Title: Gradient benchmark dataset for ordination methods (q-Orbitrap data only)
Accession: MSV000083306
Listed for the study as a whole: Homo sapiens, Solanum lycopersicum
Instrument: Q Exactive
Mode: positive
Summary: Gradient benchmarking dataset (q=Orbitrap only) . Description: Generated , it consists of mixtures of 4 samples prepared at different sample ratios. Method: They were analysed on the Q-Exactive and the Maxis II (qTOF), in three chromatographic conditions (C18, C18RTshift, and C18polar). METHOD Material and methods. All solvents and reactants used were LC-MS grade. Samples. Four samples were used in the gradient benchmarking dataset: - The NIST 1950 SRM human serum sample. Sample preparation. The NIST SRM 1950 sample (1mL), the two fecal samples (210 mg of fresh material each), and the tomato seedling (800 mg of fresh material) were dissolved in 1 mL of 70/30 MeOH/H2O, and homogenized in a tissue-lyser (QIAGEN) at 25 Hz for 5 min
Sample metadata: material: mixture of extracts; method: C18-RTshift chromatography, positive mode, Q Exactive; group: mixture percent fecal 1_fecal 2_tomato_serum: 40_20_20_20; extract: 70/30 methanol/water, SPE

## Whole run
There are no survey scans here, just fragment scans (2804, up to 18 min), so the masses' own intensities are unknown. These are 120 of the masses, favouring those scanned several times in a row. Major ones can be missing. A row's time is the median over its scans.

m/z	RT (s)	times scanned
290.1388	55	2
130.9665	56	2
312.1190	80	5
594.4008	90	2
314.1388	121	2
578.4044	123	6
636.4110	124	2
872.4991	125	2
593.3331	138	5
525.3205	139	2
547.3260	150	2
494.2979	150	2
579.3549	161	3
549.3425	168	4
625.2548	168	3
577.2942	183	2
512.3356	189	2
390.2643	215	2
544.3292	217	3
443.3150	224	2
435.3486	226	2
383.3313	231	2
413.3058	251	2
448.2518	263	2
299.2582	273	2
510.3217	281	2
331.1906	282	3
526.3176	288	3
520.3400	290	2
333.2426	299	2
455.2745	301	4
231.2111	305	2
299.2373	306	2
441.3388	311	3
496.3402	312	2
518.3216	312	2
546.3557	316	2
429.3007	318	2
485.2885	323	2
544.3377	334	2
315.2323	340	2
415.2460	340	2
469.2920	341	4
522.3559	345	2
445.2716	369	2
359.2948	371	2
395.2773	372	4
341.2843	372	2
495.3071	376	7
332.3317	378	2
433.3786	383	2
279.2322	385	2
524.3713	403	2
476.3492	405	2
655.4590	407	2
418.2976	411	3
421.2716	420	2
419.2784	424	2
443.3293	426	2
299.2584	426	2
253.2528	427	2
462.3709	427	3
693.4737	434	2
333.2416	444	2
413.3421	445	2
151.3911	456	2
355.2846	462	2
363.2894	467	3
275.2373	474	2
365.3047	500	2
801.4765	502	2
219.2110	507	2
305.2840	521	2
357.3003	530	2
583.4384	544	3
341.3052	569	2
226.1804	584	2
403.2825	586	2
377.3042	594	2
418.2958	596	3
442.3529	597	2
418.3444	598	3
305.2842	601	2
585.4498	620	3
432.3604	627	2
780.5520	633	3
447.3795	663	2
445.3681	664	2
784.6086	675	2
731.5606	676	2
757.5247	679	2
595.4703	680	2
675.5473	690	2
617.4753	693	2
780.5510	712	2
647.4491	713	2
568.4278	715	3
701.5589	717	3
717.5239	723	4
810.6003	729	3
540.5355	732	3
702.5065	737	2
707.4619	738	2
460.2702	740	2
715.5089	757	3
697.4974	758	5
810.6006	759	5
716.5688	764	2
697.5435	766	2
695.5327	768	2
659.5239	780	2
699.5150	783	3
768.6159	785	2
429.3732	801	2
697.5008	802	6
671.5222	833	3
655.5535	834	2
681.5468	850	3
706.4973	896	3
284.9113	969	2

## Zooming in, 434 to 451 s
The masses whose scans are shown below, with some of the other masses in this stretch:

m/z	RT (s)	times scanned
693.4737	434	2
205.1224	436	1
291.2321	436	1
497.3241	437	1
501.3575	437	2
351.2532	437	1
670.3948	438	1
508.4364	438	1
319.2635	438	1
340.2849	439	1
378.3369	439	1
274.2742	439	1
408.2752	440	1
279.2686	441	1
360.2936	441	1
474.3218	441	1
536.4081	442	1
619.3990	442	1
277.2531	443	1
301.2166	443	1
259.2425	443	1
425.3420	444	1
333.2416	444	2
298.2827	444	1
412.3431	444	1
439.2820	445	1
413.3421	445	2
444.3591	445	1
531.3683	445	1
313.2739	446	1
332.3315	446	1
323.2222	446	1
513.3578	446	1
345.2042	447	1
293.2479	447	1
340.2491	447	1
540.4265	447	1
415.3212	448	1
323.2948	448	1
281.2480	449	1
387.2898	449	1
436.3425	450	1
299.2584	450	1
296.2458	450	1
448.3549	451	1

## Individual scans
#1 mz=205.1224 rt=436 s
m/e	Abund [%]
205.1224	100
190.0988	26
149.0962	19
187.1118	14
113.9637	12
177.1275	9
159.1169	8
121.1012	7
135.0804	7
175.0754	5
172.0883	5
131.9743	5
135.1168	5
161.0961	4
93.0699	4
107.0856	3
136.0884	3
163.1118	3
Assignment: Composition C13H17O2+; not identified further. Estimated probability 1.00.
Peak assignments:
m/z 93.0699 C7H9+
m/z 107.0856 C8H11+ (loss of C5H6O2)
m/z 135.0804 C9H11O+ (loss of C4H6O)
m/z 136.0884 C9H12O+•
m/z 149.0962 C10H13O+ (loss of C3H4O)
m/z 159.1169 C12H15+ (loss of CH2O2)
m/z 161.0961 C11H13O+ (loss of C2H4O)
m/z 163.1118 C11H15O+ (loss of C2H2O)
m/z 172.0883 C12H12O+•
m/z 175.0754 C11H11O2+ (loss of C2H6)
m/z 177.1275 C12H17O+ (loss of CO)
m/z 187.1118 C13H15O+ (loss of H2O)
m/z 190.0988 C12H14O2+•
m/z 205.1224 precursor

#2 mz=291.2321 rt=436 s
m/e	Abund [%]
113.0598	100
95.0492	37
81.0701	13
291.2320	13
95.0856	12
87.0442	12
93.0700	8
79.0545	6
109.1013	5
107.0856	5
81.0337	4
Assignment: Composition C19H31O2+; not identified further. Estimated probability 1.00.
Peak assignments:
m/z 79.0545 C6H7+
m/z 81.0337 C5H5O+
m/z 81.0701 C6H9+
m/z 87.0442 C4H7O2+
m/z 93.0700 C7H9+
m/z 95.0492 C6H7O+
m/z 95.0856 C7H11+
m/z 107.0856 C8H11+
m/z 109.1013 C8H13+
m/z 113.0598 C6H9O2+
m/z 291.2320 precursor

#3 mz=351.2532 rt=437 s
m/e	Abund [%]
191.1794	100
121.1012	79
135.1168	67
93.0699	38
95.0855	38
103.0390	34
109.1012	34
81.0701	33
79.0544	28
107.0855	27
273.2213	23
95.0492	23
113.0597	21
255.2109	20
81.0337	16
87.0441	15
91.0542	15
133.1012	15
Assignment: Ion C21H35O4+, likely [M+H]+ of C21H34O4; structure open. Estimated probability 0.78.
Peak assignments:
m/z 79.0544 C6H7+
m/z 81.0337 C5H5O+
m/z 81.0701 C6H9+
m/z 87.0441 C4H7O2+
m/z 91.0542 C7H7+
m/z 93.0699 C7H9+
m/z 95.0492 C6H7O+
m/z 95.0855 C7H11+
m/z 103.0390 C4H7O3+
m/z 107.0855 C8H11+
m/z 109.1012 C8H13+
m/z 113.0597 C6H9O2+
m/z 191.1794 C14H23+
m/z 255.2109 C19H27+
m/z 273.2213 C19H29O+ (loss of C2H6O3)

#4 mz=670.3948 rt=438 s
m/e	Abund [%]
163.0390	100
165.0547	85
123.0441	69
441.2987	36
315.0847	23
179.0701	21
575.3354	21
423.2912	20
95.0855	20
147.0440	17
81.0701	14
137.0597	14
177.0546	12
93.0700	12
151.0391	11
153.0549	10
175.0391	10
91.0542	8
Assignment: By mass alone: 153.0549 C8H9O3+, 137.0597 C8H9O2+, 123.0441 C7H7O2+, 95.0855 C7H11+, 93.0700 C7H9+, 91.0542 C7H7+, 81.0701 C6H9+.

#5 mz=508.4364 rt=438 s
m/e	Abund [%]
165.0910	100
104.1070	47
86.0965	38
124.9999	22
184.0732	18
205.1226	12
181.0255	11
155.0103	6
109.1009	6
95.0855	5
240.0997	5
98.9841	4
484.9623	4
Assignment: Composition C31H58NO4+; not identified further. This scan alone may not settle the call. Estimated probability 0.94.
Peak assignments:
m/z 95.0855 C7H11+
m/z 109.1009 C8H13+
m/z 165.0910 C10H13O2+
m/z 205.1226 C13H17O2+

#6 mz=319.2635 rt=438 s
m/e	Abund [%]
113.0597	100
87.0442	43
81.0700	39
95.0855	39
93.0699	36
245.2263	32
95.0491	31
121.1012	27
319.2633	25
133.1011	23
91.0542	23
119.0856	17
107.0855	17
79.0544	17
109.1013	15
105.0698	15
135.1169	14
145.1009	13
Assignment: Composition C21H35O2+; not identified further. Estimated probability 1.00.
Peak assignments:
m/z 79.0544 C6H7+
m/z 81.0700 C6H9+
m/z 87.0442 C4H7O2+
m/z 91.0542 C7H7+
m/z 93.0699 C7H9+
m/z 95.0491 C6H7O+
m/z 95.0855 C7H11+
m/z 105.0698 C8H9+
m/z 107.0855 C8H11+
m/z 109.1013 C8H13+
m/z 113.0597 C6H9O2+
m/z 119.0856 C9H11+
m/z 145.1009 C11H13+
m/z 245.2263 C18H29+ (loss of C3H6O2)
m/z 319.2633 precursor

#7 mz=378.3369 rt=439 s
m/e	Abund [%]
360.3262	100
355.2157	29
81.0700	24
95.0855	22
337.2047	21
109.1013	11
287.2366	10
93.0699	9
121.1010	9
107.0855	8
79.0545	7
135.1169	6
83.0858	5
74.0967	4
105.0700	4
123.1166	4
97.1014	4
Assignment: Tentatively the lipid FA 20:3;O amide of isobutylamine (C24H43NO2, [M+H]+). Estimated probability 0.61.
Peak assignments:
m/z 74.0967 C4H12N+
m/z 79.0545 C6H7+
m/z 81.0700 C6H9+
m/z 83.0858 C6H11+
m/z 93.0699 C7H9+
m/z 95.0855 C7H11+
m/z 97.1014 C7H13+
m/z 105.0700 C8H9+
m/z 107.0855 C8H11+
m/z 109.1013 C8H13+
m/z 360.3262 C24H42NO+ (loss of H2O)

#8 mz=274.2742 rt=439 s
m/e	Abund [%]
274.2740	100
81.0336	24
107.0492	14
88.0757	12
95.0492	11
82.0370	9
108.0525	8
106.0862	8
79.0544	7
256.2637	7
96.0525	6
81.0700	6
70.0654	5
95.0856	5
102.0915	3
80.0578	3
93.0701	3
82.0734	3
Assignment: Composition C16H36NO2+; not identified further.

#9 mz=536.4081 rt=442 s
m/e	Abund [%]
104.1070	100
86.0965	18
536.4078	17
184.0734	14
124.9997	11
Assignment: Probably LPC O-20:1, C28H58NO6P, as [M+H]+. Estimated probability 0.87.
Peak assignments:
m/z 86.0965 C5H12N+
m/z 104.1070 C5H14NO+
m/z 124.9997 C2H6O4P+
m/z 184.0734 C5H15NO4P+
m/z 536.4078 precursor

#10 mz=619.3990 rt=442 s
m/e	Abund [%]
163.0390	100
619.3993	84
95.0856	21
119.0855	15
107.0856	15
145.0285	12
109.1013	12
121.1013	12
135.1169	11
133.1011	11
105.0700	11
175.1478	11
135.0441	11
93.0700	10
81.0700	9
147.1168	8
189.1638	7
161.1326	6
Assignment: Tentatively 3beta-O-cis-caffeoylbetulinic acid, C=C(C)C1CCC2(C(=O)O)CCC3(C)C(CCC4C5(C)CCC(OC(=O)C=Cc6ccc(O)c(O)c6)C(C)(C)C5CCC43C)C12 or a related isomer (C39H54O6, [M+H]+). Estimated probability 0.64.
Candidates for C39H54O6 [M+H]+, with the chance of each:
3beta-O-cis-caffeoylbetulinic acid, C=C(C)C1CCC2(C(=O)O)CCC3(C)C(CCC4C5(C)CCC(OC(=O)C=Cc6ccc(O)c(O)c6)C(C)(C)C5CCC43C)C12 (0.15)
none of these (0.85)
Peak assignments:
m/z 81.0700 C6H9+
m/z 93.0700 C7H9+
m/z 95.0856 C7H11+
m/z 105.0700 C8H9+
m/z 107.0856 C8H11+
m/z 109.1013 C8H13+
m/z 119.0855 C9H11+
m/z 135.0441 C8H7O2+
m/z 145.0285 C9H5O2+
m/z 147.1168 C11H15+
m/z 161.1326 C12H17+
m/z 163.0390 C9H7O3+
m/z 175.1478 C13H19+
m/z 189.1638 C14H21+
m/z 619.3993 precursor

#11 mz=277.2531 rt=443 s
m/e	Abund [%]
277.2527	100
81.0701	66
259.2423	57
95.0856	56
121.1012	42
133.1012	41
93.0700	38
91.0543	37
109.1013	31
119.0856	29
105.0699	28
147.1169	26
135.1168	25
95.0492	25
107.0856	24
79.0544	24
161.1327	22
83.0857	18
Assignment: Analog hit: FA 18:2 | [M+H-H2O]+ | delta +14.0157 | +CH2. Ion formula C19H33O+. Reads as one more CH2 (methylated form or homolog). The scaffold is a hypothesis.
Peak assignments:
m/z 79.0544 C6H7+
m/z 81.0701 C6H9+
m/z 83.0857 C6H11+
m/z 91.0543 C7H7+
m/z 93.0700 C7H9+
m/z 95.0856 C7H11+
m/z 105.0699 C8H9+
m/z 107.0856 C8H11+
m/z 109.1013 C8H13+
m/z 119.0856 C9H11+
m/z 147.1169 C11H15+
m/z 161.1327 C12H17+
m/z 259.2423 C19H31+ (loss of H2O)
m/z 277.2527 precursor

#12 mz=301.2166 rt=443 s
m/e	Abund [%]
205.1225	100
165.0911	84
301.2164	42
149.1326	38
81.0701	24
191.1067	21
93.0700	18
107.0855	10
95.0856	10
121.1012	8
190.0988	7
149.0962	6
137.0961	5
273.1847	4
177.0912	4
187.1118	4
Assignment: Composition C20H29O2+; not identified further. Estimated probability 1.00.
Peak assignments:
m/z 81.0701 C6H9+
m/z 93.0700 C7H9+
m/z 95.0856 C7H11+
m/z 107.0855 C8H11+
m/z 137.0961 C9H13O+
m/z 149.0962 C10H13O+
m/z 149.1326 C11H17+
m/z 165.0911 C10H13O2+
m/z 177.0912 C11H13O2+
m/z 187.1118 C13H15O+
m/z 191.1067 C12H15O2+
m/z 205.1225 C13H17O2+ (loss of C7H12)
m/z 273.1847 C18H25O2+ (loss of C2H4)
m/z 301.2164 precursor

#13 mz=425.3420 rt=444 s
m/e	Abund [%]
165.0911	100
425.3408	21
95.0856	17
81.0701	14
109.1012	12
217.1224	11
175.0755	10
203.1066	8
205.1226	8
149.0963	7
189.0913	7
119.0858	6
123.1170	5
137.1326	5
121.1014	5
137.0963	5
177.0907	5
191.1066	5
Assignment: Ion C29H45O2+, likely [M+H]+ of C29H44O2; structure open. Estimated probability 0.92. Class: Prenol lipids.
Candidates for C29H44O2 [M+H]+, with the chance of each:
alpha-Tocotrienol, CC(C)=CCCC(C)=CCCC(C)=CCCC1(C)CCc2c(C)c(O)c(C)c(C)c2O1 (0.55)
C=CC(=C(C)CCC=C(C)CCCC(C)C)C1(C)CCc2c(C)c(O)c(C)c(C)c2O1 (0.03)
none of these (0.42)
Peak assignments:
m/z 81.0701 C6H9+
m/z 95.0856 C7H11+
m/z 109.1012 C8H13+
m/z 119.0858 C9H11+
m/z 137.0963 C9H13O+
m/z 137.1326 C10H17+
m/z 149.0963 C10H13O+
m/z 165.0911 C10H13O2+
m/z 175.0755 C11H11O2+
m/z 177.0907 C11H13O2+
m/z 189.0913 C12H13O2+
m/z 191.1066 C12H15O2+
m/z 203.1066 C13H15O2+
m/z 205.1226 C13H17O2+
m/z 217.1224 C14H17O2+
m/z 425.3408 precursor

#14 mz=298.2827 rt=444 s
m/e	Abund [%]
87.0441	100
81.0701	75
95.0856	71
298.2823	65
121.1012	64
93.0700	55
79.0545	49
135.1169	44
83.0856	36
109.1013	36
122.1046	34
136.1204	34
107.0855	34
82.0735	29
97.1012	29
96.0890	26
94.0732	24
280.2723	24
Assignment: Ion formula probably C19H37O2+. The selected precursor is its M+1 isotope peak. Estimated probability 0.87.

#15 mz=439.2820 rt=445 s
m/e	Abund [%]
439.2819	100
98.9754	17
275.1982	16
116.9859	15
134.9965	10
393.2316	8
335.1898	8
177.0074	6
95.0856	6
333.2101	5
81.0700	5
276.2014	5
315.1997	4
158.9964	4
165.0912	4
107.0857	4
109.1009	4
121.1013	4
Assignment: By mass alone: 165.0912 C10H13O2+, 109.1009 C8H13+, 107.0857 C8H11+, 95.0856 C7H11+, 81.0700 C6H9+.

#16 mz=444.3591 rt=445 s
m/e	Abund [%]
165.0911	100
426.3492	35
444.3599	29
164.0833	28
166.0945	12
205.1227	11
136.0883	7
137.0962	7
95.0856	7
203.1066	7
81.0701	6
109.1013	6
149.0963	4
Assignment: Best formula C27H45N3O2 as [M+H]+; not identified further.
Peak assignments:
m/z 81.0701 C6H9+
m/z 95.0856 C7H11+
m/z 109.1013 C8H13+
m/z 137.0962 C9H13O+
m/z 149.0963 C10H13O+
m/z 164.0833 C10H12O2+•
m/z 165.0911 C10H13O2+
m/z 203.1066 C13H15O2+
m/z 205.1227 C13H17O2+
m/z 426.3492 C27H44N3O+ (loss of H2O)
m/z 444.3599 precursor

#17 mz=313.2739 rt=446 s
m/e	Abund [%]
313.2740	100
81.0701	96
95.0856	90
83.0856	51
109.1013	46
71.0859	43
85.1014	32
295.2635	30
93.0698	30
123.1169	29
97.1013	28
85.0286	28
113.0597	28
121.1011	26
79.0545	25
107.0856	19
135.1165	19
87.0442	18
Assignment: Composition C19H37O3+; not identified further. Estimated probability 0.98.
Peak assignments:
m/z 71.0859 C5H11+
m/z 79.0545 C6H7+
m/z 81.0701 C6H9+
m/z 83.0856 C6H11+
m/z 85.0286 C4H5O2+
m/z 85.1014 C6H13+
m/z 87.0442 C4H7O2+
m/z 93.0698 C7H9+
m/z 95.0856 C7H11+
m/z 97.1013 C7H13+
m/z 107.0856 C8H11+
m/z 109.1013 C8H13+
m/z 113.0597 C6H9O2+
m/z 295.2635 C19H35O2+ (loss of H2O)
m/z 313.2740 precursor

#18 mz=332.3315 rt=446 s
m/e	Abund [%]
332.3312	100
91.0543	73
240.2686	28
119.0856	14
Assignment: Composition C23H42N+; not identified further. Estimated probability 1.00. Class: Benzene and substituted derivatives.
Peak assignments:
m/z 91.0543 C7H7+
m/z 119.0856 C9H11+
m/z 240.2686 C16H34N+ (loss of C7H8)
m/z 332.3312 precursor

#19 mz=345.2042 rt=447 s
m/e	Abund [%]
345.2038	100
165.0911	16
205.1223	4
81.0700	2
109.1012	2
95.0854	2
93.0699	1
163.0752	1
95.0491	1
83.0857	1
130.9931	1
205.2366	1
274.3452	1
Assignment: Ion formula probably C19H30NaO4+. Estimated probability 0.76.
Peak assignments:
m/z 81.0700 C6H9+
m/z 83.0857 C6H11+
m/z 93.0699 C7H9+
m/z 95.0491 C6H7O+
m/z 95.0854 C7H11+
m/z 109.1012 C8H13+
m/z 163.0752 C10H11O2+
m/z 165.0911 C10H13O2+
m/z 205.1223 C13H17O2+
m/z 345.2038 precursor

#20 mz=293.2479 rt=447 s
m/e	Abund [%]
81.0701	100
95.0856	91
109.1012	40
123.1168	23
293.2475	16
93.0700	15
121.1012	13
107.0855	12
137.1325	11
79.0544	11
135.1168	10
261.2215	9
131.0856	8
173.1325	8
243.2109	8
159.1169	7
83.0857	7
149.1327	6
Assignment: Ion C19H33O2+, likely [M+H]+ of C19H32O2; structure open. Estimated probability 0.93. Class: Fatty Acyls.
Peak assignments:
m/z 79.0544 C6H7+
m/z 81.0701 C6H9+
m/z 83.0857 C6H11+
m/z 93.0700 C7H9+
m/z 95.0856 C7H11+
m/z 107.0855 C8H11+
m/z 109.1012 C8H13+
m/z 131.0856 C10H11+
m/z 137.1325 C10H17+
m/z 149.1327 C11H17+
m/z 159.1169 C12H15+
m/z 243.2109 C18H27+
m/z 261.2215 C18H29O+ (loss of CH4O)
m/z 293.2475 precursor

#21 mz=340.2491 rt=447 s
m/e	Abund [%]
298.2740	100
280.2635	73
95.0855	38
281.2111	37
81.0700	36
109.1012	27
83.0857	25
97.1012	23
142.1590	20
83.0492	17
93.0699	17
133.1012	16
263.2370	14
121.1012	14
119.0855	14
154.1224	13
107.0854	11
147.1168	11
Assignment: By mass alone: 154.1224 C9H16NO+, 147.1168 C11H15+, 142.1590 C9H20N+, 119.0855 C9H11+, 109.1012 C8H13+, 107.0854 C8H11+, 97.1012 C7H13+, 95.0855 C7H11+, 93.0699 C7H9+, 83.0857 C6H11+, 83.0492 C5H7O+, 81.0700 C6H9+.

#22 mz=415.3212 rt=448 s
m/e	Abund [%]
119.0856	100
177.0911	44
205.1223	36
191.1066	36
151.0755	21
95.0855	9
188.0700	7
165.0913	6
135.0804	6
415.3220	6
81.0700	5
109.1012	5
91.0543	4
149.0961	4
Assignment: Composition C27H43O3+; not identified further. Estimated probability 0.97.
Peak assignments:
m/z 81.0700 C6H9+
m/z 91.0543 C7H7+
m/z 95.0855 C7H11+
m/z 109.1012 C8H13+
m/z 119.0856 C9H11+
m/z 135.0804 C9H11O+
m/z 149.0961 C10H13O+
m/z 151.0755 C9H11O2+
m/z 165.0913 C10H13O2+
m/z 177.0911 C11H13O2+
m/z 191.1066 C12H15O2+
m/z 205.1223 C13H17O2+
m/z 415.3220 precursor

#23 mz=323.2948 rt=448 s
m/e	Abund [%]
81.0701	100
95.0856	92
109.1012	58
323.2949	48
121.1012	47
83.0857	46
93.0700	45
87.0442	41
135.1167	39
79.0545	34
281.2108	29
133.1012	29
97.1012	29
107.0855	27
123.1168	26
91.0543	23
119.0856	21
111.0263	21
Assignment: Composition C21H39O2+; not identified further. Estimated probability 1.00.
Peak assignments:
m/z 79.0545 C6H7+
m/z 81.0701 C6H9+
m/z 83.0857 C6H11+
m/z 87.0442 C4H7O2+
m/z 91.0543 C7H7+
m/z 93.0700 C7H9+
m/z 95.0856 C7H11+
m/z 97.1012 C7H13+
m/z 107.0855 C8H11+
m/z 109.1012 C8H13+
m/z 119.0856 C9H11+
m/z 323.2949 precursor

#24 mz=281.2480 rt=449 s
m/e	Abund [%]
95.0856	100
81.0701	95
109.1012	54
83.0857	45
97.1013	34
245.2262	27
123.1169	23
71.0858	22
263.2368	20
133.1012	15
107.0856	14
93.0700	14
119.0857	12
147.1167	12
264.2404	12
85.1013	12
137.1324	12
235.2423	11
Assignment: Composition C18H33O2+; not identified further. Estimated probability 1.00.
Peak assignments:
m/z 71.0858 C5H11+
m/z 81.0701 C6H9+
m/z 83.0857 C6H11+
m/z 85.1013 C6H13+
m/z 93.0700 C7H9+
m/z 95.0856 C7H11+
m/z 97.1013 C7H13+
m/z 107.0856 C8H11+
m/z 109.1012 C8H13+
m/z 119.0857 C9H11+
m/z 137.1324 C10H17+
m/z 147.1167 C11H15+
m/z 235.2423 C17H31+ (loss of CH2O2)
m/z 245.2262 C18H29+ (loss of 2 H2O)
m/z 263.2368 C18H31O+ (loss of H2O)

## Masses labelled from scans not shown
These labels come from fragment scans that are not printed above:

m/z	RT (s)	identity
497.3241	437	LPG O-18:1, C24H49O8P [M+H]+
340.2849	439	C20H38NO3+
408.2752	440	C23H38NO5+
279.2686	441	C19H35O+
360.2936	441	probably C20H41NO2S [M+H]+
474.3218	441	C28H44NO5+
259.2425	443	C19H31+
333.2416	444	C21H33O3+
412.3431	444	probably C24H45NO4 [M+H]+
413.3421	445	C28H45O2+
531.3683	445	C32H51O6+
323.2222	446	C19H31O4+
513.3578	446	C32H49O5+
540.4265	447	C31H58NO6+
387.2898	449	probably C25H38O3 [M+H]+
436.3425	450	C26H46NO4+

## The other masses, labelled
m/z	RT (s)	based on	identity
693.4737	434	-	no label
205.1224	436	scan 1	C13H17O2+
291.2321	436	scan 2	C19H31O2+
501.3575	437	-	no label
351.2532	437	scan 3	probably C21H34O4 [M+H]+
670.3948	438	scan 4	no label
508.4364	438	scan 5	probably C31H58NO4+
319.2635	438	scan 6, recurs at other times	C21H35O2+ (perhaps background, or a peak's tail)
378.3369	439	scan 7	tentatively FA 20:3;O amide of isobutylamine, C24H43NO2 [M+H]+
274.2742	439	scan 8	probably C16H36NO2+
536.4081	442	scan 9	likely LPC O-20:1, C28H58NO6P [M+H]+
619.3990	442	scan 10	tentatively 3beta-O-cis-caffeoylbetulinic acid or an isomer, C39H54O6 [M+H]+
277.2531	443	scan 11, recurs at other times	C19H33O+ (perhaps background, or a peak's tail)
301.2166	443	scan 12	C20H29O2+
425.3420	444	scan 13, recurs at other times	probably C29H44O2 [M+H]+ (perhaps background, or a peak's tail)
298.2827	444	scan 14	perhaps an isotope peak of C19H37O2+
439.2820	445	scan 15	no label
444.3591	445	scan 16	probably C27H45N3O2 [M+H]+
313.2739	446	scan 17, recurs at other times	C19H37O3+ (perhaps background, or a peak's tail)
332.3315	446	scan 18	C23H42N+
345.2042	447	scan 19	tentatively C19H30NaO4+
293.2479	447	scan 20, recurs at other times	probably C19H32O2 [M+H]+ (perhaps background, or a peak's tail)
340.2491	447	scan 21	no label
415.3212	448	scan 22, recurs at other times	C27H43O3+ (perhaps background, or a peak's tail)
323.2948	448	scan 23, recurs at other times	C21H39O2+ (perhaps background, or a peak's tail)
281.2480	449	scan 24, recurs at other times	C18H33O2+ (perhaps background, or a peak's tail)
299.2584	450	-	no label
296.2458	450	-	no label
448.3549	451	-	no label